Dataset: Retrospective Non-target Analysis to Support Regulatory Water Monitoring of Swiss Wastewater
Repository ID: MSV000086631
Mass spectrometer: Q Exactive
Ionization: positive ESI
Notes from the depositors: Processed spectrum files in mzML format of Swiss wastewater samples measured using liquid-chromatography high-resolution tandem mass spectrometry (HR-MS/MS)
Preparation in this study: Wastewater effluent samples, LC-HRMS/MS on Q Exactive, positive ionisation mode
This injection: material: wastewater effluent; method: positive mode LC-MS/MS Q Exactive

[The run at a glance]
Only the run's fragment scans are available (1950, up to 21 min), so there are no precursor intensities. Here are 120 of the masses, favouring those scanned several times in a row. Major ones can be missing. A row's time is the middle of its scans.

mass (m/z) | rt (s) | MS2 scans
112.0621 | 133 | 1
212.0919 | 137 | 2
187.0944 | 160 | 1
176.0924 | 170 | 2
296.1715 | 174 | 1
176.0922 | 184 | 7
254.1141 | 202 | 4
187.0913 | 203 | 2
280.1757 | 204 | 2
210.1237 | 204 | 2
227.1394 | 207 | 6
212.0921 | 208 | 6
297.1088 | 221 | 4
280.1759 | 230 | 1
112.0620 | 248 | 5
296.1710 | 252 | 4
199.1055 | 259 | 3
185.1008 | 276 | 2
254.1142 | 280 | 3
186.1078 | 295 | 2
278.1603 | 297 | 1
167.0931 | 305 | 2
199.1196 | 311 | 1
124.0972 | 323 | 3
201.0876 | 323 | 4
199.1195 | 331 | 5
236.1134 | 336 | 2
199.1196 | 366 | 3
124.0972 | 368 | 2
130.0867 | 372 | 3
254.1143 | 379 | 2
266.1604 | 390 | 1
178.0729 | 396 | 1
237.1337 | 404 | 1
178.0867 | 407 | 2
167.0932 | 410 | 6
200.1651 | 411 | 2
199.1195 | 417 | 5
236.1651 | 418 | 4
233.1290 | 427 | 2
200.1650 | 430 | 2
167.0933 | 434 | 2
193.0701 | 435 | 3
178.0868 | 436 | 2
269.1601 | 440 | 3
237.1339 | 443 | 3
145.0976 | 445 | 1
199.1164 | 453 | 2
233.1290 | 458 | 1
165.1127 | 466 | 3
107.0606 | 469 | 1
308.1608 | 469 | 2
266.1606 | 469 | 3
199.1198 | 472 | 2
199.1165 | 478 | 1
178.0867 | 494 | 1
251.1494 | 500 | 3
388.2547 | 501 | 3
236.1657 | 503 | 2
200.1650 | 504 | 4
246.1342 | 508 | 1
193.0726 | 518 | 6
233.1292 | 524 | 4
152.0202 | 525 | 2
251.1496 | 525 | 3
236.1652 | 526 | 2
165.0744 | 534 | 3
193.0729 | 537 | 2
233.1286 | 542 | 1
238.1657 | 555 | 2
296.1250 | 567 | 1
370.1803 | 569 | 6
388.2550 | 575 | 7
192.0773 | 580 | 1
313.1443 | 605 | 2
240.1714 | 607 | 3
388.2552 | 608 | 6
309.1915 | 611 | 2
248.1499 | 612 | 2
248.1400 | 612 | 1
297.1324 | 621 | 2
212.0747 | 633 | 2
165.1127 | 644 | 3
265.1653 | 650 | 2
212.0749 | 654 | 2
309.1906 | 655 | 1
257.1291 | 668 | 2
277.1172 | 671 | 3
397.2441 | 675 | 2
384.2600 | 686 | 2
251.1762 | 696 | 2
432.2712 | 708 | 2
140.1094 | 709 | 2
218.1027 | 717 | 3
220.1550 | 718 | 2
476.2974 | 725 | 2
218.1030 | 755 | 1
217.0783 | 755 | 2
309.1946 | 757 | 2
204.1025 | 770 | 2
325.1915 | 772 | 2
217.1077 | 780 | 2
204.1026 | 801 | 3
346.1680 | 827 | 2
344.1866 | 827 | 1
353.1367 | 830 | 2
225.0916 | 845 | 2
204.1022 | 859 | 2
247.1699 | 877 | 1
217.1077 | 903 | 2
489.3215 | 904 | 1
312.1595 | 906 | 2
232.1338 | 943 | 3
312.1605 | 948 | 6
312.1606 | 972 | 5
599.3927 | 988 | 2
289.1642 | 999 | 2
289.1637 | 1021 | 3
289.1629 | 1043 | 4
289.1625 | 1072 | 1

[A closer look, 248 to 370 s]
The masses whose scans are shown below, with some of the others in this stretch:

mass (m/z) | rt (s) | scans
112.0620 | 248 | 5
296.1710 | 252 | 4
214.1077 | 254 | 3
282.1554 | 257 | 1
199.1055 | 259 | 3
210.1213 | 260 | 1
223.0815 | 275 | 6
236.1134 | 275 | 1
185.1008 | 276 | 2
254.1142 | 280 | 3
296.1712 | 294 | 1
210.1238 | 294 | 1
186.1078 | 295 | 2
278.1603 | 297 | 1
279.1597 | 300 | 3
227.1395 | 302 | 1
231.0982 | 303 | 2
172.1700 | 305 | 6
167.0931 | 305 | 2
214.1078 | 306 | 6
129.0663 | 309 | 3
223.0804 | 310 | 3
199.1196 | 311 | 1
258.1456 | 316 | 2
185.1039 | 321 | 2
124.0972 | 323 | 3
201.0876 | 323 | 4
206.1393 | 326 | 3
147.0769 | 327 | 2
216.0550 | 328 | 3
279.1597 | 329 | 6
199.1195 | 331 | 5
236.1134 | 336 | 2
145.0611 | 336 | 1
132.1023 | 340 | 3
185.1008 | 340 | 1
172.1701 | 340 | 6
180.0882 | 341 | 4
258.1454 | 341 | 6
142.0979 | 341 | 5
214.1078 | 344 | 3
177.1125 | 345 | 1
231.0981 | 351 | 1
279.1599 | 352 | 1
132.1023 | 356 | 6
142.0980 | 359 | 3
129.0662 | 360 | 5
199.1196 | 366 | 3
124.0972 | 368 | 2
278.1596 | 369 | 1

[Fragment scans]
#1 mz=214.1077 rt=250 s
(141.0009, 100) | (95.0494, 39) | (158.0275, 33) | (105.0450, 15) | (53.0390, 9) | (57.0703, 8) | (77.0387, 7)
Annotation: Low-mass fragments fit 105.0450 C6H5N2+, 95.0494 C6H7O+, 77.0387 C6H5+, 57.0703 C4H9+, 53.0390 C4H5+. Formula: undetermined. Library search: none.

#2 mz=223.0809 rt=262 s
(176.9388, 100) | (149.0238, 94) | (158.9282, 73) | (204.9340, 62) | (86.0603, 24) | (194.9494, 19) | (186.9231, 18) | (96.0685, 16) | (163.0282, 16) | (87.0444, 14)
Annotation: Reads as inorganic or metal-containing ion. (p = 0.80)

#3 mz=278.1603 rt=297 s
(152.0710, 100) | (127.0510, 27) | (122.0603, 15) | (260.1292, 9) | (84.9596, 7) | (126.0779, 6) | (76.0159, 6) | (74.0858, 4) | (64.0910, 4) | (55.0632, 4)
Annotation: Ion formula probably C12H24NO6+. This ion alone may not settle the call. (p = 0.52).
Annotated peaks:
152.0710 C8H10NO2+
122.0603 C7H8NO+

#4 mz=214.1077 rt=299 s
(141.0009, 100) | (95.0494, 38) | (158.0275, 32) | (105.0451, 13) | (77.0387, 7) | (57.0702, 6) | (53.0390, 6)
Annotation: Ion formula probably C10H16NO4+. The call may need more than this one scan. Some main peaks are unassigned, so the spectrum may be mixed.

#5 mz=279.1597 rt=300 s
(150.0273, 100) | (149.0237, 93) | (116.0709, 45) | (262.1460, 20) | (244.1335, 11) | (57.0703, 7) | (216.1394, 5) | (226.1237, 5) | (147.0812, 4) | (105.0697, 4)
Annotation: Likely formula C16H22O4 ([M+H]+, ion C16H23O4+). Some main peaks are unassigned, so the spectrum may be mixed.

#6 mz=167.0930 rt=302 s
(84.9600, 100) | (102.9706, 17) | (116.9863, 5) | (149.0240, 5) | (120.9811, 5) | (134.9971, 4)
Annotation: Ion formula probably C7H11N4O+. This ion alone may not settle the call. Some main peaks are unassigned, so the spectrum may be mixed.

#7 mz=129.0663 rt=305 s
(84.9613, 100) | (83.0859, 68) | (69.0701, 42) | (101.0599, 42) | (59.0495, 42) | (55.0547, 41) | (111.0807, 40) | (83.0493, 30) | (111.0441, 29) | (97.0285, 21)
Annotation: The ion is C5H9N2O2+.

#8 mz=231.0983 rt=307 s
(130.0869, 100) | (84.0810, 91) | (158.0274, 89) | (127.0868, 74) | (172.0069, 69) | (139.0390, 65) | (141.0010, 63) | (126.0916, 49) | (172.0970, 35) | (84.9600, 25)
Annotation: The ion is C9H15N2O5+. This scan alone may not settle the call. (p = 0.95).
Annotated peaks:
172.0970 C8H14NO3+ (loss of CHNO2)
139.0390 C7H7O3+ (loss of C2H8N2O2)
130.0869 C6H12NO2+
127.0868 C6H11N2O+
126.0916 C7H12NO+
84.0810 C5H10N+

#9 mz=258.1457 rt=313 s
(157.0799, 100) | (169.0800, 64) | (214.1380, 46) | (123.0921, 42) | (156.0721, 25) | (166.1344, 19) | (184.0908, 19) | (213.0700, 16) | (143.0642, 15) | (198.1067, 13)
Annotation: Low-mass fragments fit 166.1344 C9H16N3+, 123.0921 C7H11N2+. Formula: undetermined. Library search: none.

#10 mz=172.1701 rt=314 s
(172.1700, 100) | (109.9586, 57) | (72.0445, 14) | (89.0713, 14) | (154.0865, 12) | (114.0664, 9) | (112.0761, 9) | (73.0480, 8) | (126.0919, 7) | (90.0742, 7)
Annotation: Ion formula probably C10H22NO+. This scan alone may not settle the call.

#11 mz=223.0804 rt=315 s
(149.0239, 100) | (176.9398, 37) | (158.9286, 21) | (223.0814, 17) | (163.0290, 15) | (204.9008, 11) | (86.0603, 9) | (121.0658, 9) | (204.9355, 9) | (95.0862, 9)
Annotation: Low-mass fragments fit 95.0862 C7H11+, 86.0603 C4H8NO+. Formula: undetermined. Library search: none.

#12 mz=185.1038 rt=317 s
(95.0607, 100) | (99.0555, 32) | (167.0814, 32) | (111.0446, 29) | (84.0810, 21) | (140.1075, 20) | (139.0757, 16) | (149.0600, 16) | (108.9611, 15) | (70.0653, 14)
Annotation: Ion formula probably C7H13N4O2+. (p = 0.52).
Annotated peaks:
99.0555 C4H7N2O+ (loss of C3H6N2O)
95.0607 C5H7N2+ (loss of C2H6N2O2)
84.0810 C5H10N+
70.0653 C4H8N+

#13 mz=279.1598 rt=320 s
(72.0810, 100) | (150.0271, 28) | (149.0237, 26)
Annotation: The ion is C16H23O4+. Some main peaks are unassigned, so the spectrum may be mixed.

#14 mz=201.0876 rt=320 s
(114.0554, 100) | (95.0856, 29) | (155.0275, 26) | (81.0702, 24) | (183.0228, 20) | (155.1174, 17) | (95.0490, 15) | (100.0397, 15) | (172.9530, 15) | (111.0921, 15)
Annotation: Ion formula probably C8H13N2O4+. (p = 0.57).
Annotated peaks:
114.0554 C5H8NO2+ (loss of C3H5NO2)
111.0921 C6H11N2+ (loss of C2H2O4)
100.0397 C4H6NO2+
95.0856 C7H11+
95.0490 C6H7O+
81.0702 C6H9+

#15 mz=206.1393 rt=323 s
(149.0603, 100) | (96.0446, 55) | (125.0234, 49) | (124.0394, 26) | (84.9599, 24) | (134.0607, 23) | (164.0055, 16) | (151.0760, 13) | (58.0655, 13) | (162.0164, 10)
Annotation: Ion formula probably C9H20NO4+. This scan alone may not settle the call. Some main peaks are unassigned, so the spectrum may be mixed.

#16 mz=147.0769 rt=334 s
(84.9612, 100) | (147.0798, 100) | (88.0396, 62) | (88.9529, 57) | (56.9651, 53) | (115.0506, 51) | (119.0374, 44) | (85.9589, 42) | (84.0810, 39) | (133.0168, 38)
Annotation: Likely formula C5H10N2O3 ([M+H]+, ion C5H11N2O3+).

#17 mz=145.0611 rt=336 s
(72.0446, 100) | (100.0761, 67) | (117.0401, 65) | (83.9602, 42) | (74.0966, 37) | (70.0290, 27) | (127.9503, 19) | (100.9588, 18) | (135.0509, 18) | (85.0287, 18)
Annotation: The ion is C5H9N2O3+. This scan alone may not settle the call. Some main peaks are unassigned, so the spectrum may be mixed.

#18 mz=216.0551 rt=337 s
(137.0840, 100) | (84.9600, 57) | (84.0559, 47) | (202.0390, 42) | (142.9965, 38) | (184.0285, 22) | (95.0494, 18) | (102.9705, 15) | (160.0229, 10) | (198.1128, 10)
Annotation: Neutral losses: CH4O to 184.0285. Low-mass fragments fit 95.0494 C6H7O+, 84.0559 C3H6N3+. Formula: undetermined. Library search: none.

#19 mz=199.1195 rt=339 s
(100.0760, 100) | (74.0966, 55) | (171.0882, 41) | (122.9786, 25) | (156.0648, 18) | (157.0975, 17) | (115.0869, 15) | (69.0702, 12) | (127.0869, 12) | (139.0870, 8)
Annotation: Likely formula C8H14N4O2 ([M+H]+, ion C8H15N4O2+). (p = 0.82).
Annotated peaks:
171.0882 C6H11N4O2+ (loss of C2H4)
157.0975 C7H13N2O2+ (loss of CH2N2)
156.0648 C5H8N4O2+•
139.0870 C7H11N2O+ (loss of CH4N2O)
127.0869 C6H11N2O+ (loss of C2H4N2O)
115.0869 C5H11N2O+ (loss of C3H4N2O)
100.0760 C5H10NO+ (loss of C3H5N3O)
74.0966 C4H12N+
69.0702 C5H9+

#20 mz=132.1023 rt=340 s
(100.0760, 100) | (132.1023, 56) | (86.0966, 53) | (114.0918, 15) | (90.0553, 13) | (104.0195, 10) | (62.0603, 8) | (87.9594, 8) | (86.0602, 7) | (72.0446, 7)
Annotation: Likely formula C6H13NO2 ([M+H]+, ion C6H14NO2+). (p = 0.99).
Annotated peaks:
132.1023 C6H14NO2+ (precursor)
114.0918 C6H12NO+ (loss of H2O)
100.0760 C5H10NO+ (loss of CH4O)
90.0553 C3H8NO2+ (loss of C3H6)
86.0966 C5H12N+ (loss of CH2O2)
86.0602 C4H8NO+ (loss of C2H6O)
72.0446 C3H6NO+ (loss of C3H8O)
62.0603 C2H8NO+ (loss of C4H6O)
Ranked candidates for C6H13NO2 [M+H]+:
Leucine, CC(C)CC(N)C(=O)O 0.13
NAE 4:0, CCCC(=O)NCCO 0.05
N-(2-hydroxyethyl)-2-methylpropanamide, CC(C)C(=O)NCCO 0.03
not listed 0.79

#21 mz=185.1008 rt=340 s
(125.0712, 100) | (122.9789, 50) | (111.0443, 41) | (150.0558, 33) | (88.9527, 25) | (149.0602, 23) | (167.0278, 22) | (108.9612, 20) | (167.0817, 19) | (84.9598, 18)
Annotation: Ion formula probably C9H14NO3+. What was isolated is the M+1 isotope of that ion.

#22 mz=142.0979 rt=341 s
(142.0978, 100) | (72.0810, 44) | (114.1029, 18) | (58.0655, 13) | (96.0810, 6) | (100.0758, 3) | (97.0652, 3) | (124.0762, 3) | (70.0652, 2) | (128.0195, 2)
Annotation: The ion is C6H12N3O+. Possibly formed in the source. (p = 1.00).
Annotated peaks:
142.0978 C6H12N3O+ (precursor)
114.1029 C5H12N3+ (loss of CO)
100.0758 C5H10NO+ (loss of CH2N2)
72.0810 C4H10N+ (loss of C2H2N2O)
70.0652 C4H8N+ (loss of C2H4N2O)
58.0655 C3H8N+ (loss of C3H4N2O)

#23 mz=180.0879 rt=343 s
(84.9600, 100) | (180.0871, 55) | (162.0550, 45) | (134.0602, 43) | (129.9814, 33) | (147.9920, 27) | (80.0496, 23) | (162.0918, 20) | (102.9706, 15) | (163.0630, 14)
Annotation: Low-mass fragments fit 134.0602 C8H8NO+. Formula: undetermined. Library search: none.

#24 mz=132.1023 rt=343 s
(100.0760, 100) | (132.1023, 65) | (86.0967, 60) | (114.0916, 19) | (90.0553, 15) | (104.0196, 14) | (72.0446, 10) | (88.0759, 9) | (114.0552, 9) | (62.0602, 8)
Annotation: Likely formula C6H13NO2 ([M+H]+, ion C6H14NO2+). (p = 0.99).
Annotated peaks:
132.1023 C6H14NO2+ (precursor)
114.0916 C6H12NO+ (loss of H2O)
100.0760 C5H10NO+ (loss of CH4O)
90.0553 C3H8NO2+ (loss of C3H6)
88.0759 C4H10NO+ (loss of C2H4O)
86.0967 C5H12N+ (loss of CH2O2)
72.0446 C3H6NO+ (loss of C3H8O)
62.0602 C2H8NO+ (loss of C4H6O)
Ranked candidates for C6H13NO2 [M+H]+:
Leucine, CC(C)CC(N)C(=O)O 0.13
NAE 4:0, CCCC(=O)NCCO 0.05
N-(2-hydroxyethyl)-2-methylpropanamide, CC(C)C(=O)NCCO 0.03
not listed 0.79

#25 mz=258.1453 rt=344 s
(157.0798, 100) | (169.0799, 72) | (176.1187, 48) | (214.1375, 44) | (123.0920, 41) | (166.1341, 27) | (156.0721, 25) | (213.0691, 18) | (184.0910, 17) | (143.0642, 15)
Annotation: Low-mass fragments fit 166.1341 C9H16N3+, 123.0920 C7H11N2+. Formula: undetermined. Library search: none.

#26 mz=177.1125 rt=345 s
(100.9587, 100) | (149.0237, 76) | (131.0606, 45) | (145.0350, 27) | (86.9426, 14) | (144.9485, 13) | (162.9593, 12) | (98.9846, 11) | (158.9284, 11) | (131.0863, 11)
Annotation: Low-mass fragments fit 131.0606 C8H7N2+. Formula: undetermined. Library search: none.

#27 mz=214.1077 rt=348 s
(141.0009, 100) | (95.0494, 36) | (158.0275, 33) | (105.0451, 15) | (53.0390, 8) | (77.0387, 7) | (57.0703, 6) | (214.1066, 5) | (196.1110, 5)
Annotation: Low-mass fragments fit 105.0451 C6H5N2+, 95.0494 C6H7O+, 77.0387 C6H5+, 57.0703 C4H9+, 53.0390 C4H5+. Formula: undetermined. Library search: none.

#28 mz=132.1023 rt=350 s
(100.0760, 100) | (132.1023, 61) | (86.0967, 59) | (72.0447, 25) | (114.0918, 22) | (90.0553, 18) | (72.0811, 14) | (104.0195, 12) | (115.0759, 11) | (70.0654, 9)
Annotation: Likely formula C6H13NO2 ([M+H]+, ion C6H14NO2+). (p = 0.99).
Annotated peaks:
132.1023 C6H14NO2+ (precursor)
115.0759 C6H11O2+ (loss of NH3)
114.0918 C6H12NO+ (loss of H2O)
100.0760 C5H10NO+ (loss of CH4O)
90.0553 C3H8NO2+ (loss of C3H6)
86.0967 C5H12N+ (loss of CH2O2)
72.0811 C4H10N+ (loss of C2H4O2)
72.0447 C3H6NO+ (loss of C3H8O)
70.0654 C4H8N+ (loss of C2H6O2)
Ranked candidates for C6H13NO2 [M+H]+:
Leucine, CC(C)CC(N)C(=O)O 0.13
NAE 4:0, CCCC(=O)NCCO 0.05
N-(2-hydroxyethyl)-2-methylpropanamide, CC(C)C(=O)NCCO 0.03
not listed 0.79

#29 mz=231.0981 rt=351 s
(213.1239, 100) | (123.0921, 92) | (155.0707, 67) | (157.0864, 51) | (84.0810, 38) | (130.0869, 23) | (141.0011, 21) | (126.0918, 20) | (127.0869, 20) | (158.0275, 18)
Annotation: The ion is C9H15N2O5+. This scan alone may not settle the call. (p = 0.95).
Annotated peaks:
157.0864 C8H13O3+ (loss of CH2N2O2)
155.0707 C8H11O3+ (loss of CH4N2O2)
130.0869 C6H12NO2+
127.0869 C6H11N2O+
126.0918 C7H12NO+
123.0921 C7H11N2+
84.0810 C5H10N+

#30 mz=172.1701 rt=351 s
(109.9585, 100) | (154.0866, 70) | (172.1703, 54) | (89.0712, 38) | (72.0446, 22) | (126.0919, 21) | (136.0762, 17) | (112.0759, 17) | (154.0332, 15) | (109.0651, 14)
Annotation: Ion formula probably C10H22NO+. Some main peaks are unassigned, so the spectrum may be mixed.

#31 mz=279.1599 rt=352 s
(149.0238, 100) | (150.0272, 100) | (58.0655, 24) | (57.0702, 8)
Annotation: [M+H]+ of C16H22O4; a weak lead is Dibutyl phthalate, CCCCOC(=O)c1ccccc1C(=O)OCCCC or something close to it. Some main peaks are unassigned, so the spectrum may be mixed.

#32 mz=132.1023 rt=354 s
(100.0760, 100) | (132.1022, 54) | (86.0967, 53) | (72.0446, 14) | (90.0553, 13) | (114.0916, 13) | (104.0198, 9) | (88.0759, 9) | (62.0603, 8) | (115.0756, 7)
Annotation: Likely formula C6H13NO2 ([M+H]+, ion C6H14NO2+). (p = 0.99).
Annotated peaks:
132.1022 C6H14NO2+ (precursor)
115.0756 C6H11O2+ (loss of NH3)
114.0916 C6H12NO+ (loss of H2O)
100.0760 C5H10NO+ (loss of CH4O)
90.0553 C3H8NO2+ (loss of C3H6)
88.0759 C4H10NO+ (loss of C2H4O)
86.0967 C5H12N+ (loss of CH2O2)
72.0446 C3H6NO+ (loss of C3H8O)
62.0603 C2H8NO+ (loss of C4H6O)
Ranked candidates for C6H13NO2 [M+H]+:
Leucine, CC(C)CC(N)C(=O)O 0.13
NAE 4:0, CCCC(=O)NCCO 0.05
N-(2-hydroxyethyl)-2-methylpropanamide, CC(C)C(=O)NCCO 0.03
not listed 0.79

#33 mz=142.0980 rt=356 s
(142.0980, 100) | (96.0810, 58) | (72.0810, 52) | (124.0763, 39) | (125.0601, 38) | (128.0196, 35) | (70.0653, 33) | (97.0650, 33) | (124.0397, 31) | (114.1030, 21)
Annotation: Likely formula C6H11N3O ([M+H]+, ion C6H12N3O+).

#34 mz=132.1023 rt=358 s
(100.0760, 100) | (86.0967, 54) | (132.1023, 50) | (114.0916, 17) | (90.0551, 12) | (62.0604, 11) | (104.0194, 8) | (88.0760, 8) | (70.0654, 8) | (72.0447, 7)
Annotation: Likely formula C6H13NO2 ([M+H]+, ion C6H14NO2+). (p = 0.99).
Annotated peaks:
132.1023 C6H14NO2+ (precursor)
114.0916 C6H12NO+ (loss of H2O)
100.0760 C5H10NO+ (loss of CH4O)
90.0551 C3H8NO2+ (loss of C3H6)
88.0760 C4H10NO+ (loss of C2H4O)
86.0967 C5H12N+ (loss of CH2O2)
72.0447 C3H6NO+ (loss of C3H8O)
70.0654 C4H8N+ (loss of C2H6O2)
62.0604 C2H8NO+ (loss of C4H6O)
Ranked candidates for C6H13NO2 [M+H]+:
Leucine, CC(C)CC(N)C(=O)O 0.13
NAE 4:0, CCCC(=O)NCCO 0.05
N-(2-hydroxyethyl)-2-methylpropanamide, CC(C)C(=O)NCCO 0.03
not listed 0.79

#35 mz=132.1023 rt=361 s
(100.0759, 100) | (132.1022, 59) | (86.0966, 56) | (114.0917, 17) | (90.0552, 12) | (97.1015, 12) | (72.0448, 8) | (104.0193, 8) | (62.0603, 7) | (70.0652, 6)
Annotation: Likely formula C6H13NO2 ([M+H]+, ion C6H14NO2+). (p = 0.99).
Annotated peaks:
132.1022 C6H14NO2+ (precursor)
114.0917 C6H12NO+ (loss of H2O)
100.0759 C5H10NO+ (loss of CH4O)
90.0552 C3H8NO2+ (loss of C3H6)
86.0966 C5H12N+ (loss of CH2O2)
72.0448 C3H6NO+ (loss of C3H8O)
70.0652 C4H8N+ (loss of C2H6O2)
62.0603 C2H8NO+ (loss of C4H6O)
Ranked candidates for C6H13NO2 [M+H]+:
Leucine, CC(C)CC(N)C(=O)O 0.13
NAE 4:0, CCCC(=O)NCCO 0.05
N-(2-hydroxyethyl)-2-methylpropanamide, CC(C)C(=O)NCCO 0.03
not listed 0.79

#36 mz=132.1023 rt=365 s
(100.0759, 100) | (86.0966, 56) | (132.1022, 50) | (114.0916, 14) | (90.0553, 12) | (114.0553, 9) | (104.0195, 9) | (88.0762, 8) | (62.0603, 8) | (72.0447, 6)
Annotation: Likely formula C6H13NO2 ([M+H]+, ion C6H14NO2+). (p = 0.99).
Annotated peaks:
132.1022 C6H14NO2+ (precursor)
114.0916 C6H12NO+ (loss of H2O)
100.0759 C5H10NO+ (loss of CH4O)
90.0553 C3H8NO2+ (loss of C3H6)
88.0762 C4H10NO+ (loss of C2H4O)
86.0966 C5H12N+ (loss of CH2O2)
72.0447 C3H6NO+ (loss of C3H8O)
62.0603 C2H8NO+ (loss of C4H6O)
Ranked candidates for C6H13NO2 [M+H]+:
Leucine, CC(C)CC(N)C(=O)O 0.13
NAE 4:0, CCCC(=O)NCCO 0.05
N-(2-hydroxyethyl)-2-methylpropanamide, CC(C)C(=O)NCCO 0.03
not listed 0.79

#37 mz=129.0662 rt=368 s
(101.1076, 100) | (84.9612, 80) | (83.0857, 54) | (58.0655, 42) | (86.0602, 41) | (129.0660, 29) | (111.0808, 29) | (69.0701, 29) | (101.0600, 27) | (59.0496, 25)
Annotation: Likely formula C5H8N2O2 ([M+H]+, ion C5H9N2O2+).

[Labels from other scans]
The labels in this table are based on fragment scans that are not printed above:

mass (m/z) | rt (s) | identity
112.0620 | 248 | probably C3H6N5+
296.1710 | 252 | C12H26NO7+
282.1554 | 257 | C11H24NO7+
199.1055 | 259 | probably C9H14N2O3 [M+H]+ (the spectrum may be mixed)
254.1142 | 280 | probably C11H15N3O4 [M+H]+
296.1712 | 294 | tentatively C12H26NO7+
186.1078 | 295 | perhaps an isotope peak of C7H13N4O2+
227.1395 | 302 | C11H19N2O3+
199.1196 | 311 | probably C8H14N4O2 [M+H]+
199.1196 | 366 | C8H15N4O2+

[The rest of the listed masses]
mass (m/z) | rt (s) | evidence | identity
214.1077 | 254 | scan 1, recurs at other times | unknown (perhaps background, or a peak's tail)
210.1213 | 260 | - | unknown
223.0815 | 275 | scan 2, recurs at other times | probably an inorganic or metal-containing ion (perhaps background, or a peak's tail)
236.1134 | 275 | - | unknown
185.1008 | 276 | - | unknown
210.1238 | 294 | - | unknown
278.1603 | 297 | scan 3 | tentatively C12H24NO6+
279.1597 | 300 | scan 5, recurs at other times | probably C16H22O4 [M+H]+ (the spectrum may be mixed) (perhaps background, or a peak's tail)
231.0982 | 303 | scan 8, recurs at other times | probably C9H15N2O5+ (perhaps background, or a peak's tail)
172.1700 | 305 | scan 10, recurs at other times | tentatively C10H22NO+ (perhaps background, or a peak's tail)
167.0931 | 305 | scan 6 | tentatively C7H11N4O+ (the spectrum may be mixed)
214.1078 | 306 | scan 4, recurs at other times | tentatively C10H16NO4+ (the spectrum may be mixed) (perhaps background, or a peak's tail)
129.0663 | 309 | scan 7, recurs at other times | probably C5H9N2O2+ (perhaps background, or a peak's tail)
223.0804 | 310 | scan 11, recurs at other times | unknown (perhaps background, or a peak's tail)
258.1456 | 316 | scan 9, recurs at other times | unknown (perhaps background, or a peak's tail)
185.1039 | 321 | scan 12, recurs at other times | tentatively C7H13N4O2+ (perhaps background, or a peak's tail)
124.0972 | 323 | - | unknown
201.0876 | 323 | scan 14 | tentatively C8H13N2O4+
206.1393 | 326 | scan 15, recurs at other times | tentatively C9H20NO4+ (the spectrum may be mixed) (perhaps background, or a peak's tail)
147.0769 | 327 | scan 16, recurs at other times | probably C5H10N2O3 [M+H]+ (perhaps background, or a peak's tail)
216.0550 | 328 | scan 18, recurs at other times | unknown (perhaps background, or a peak's tail)
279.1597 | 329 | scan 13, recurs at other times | probably C16H23O4+ (the spectrum may be mixed) (perhaps background, or a peak's tail)
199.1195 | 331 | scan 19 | probably C8H14N4O2 [M+H]+
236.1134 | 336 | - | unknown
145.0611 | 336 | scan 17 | probably C5H9N2O3+ (the spectrum may be mixed)
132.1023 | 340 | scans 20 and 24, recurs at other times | probably C6H13NO2 [M+H]+ (perhaps background, or a peak's tail)
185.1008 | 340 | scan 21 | perhaps an isotope peak of C9H14NO3+
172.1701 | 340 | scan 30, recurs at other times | tentatively C10H22NO+ (the spectrum may be mixed) (perhaps background, or a peak's tail)
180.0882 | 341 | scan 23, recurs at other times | unknown (perhaps background, or a peak's tail)
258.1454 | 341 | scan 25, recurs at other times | unknown (perhaps background, or a peak's tail)
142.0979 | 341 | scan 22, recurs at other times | C6H12N3O+ (perhaps background, or a peak's tail)
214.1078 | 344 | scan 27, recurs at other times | unknown (perhaps background, or a peak's tail)
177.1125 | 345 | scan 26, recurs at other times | unknown (perhaps background, or a peak's tail)
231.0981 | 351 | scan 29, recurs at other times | probably C9H15N2O5+ (perhaps background, or a peak's tail)
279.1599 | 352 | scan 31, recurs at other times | tentatively Dibutyl phthalate or an isomer, C16H22O4 [M+H]+ (the spectrum may be mixed), usually a lab contaminant (perhaps background, or a peak's tail)
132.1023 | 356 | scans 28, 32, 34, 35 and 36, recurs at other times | probably C6H13NO2 [M+H]+ (perhaps background, or a peak's tail)
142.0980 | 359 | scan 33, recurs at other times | probably C6H11N3O [M+H]+ (perhaps background, or a peak's tail)
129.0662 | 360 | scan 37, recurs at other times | probably C5H8N2O2 [M+H]+ (perhaps background, or a peak's tail)
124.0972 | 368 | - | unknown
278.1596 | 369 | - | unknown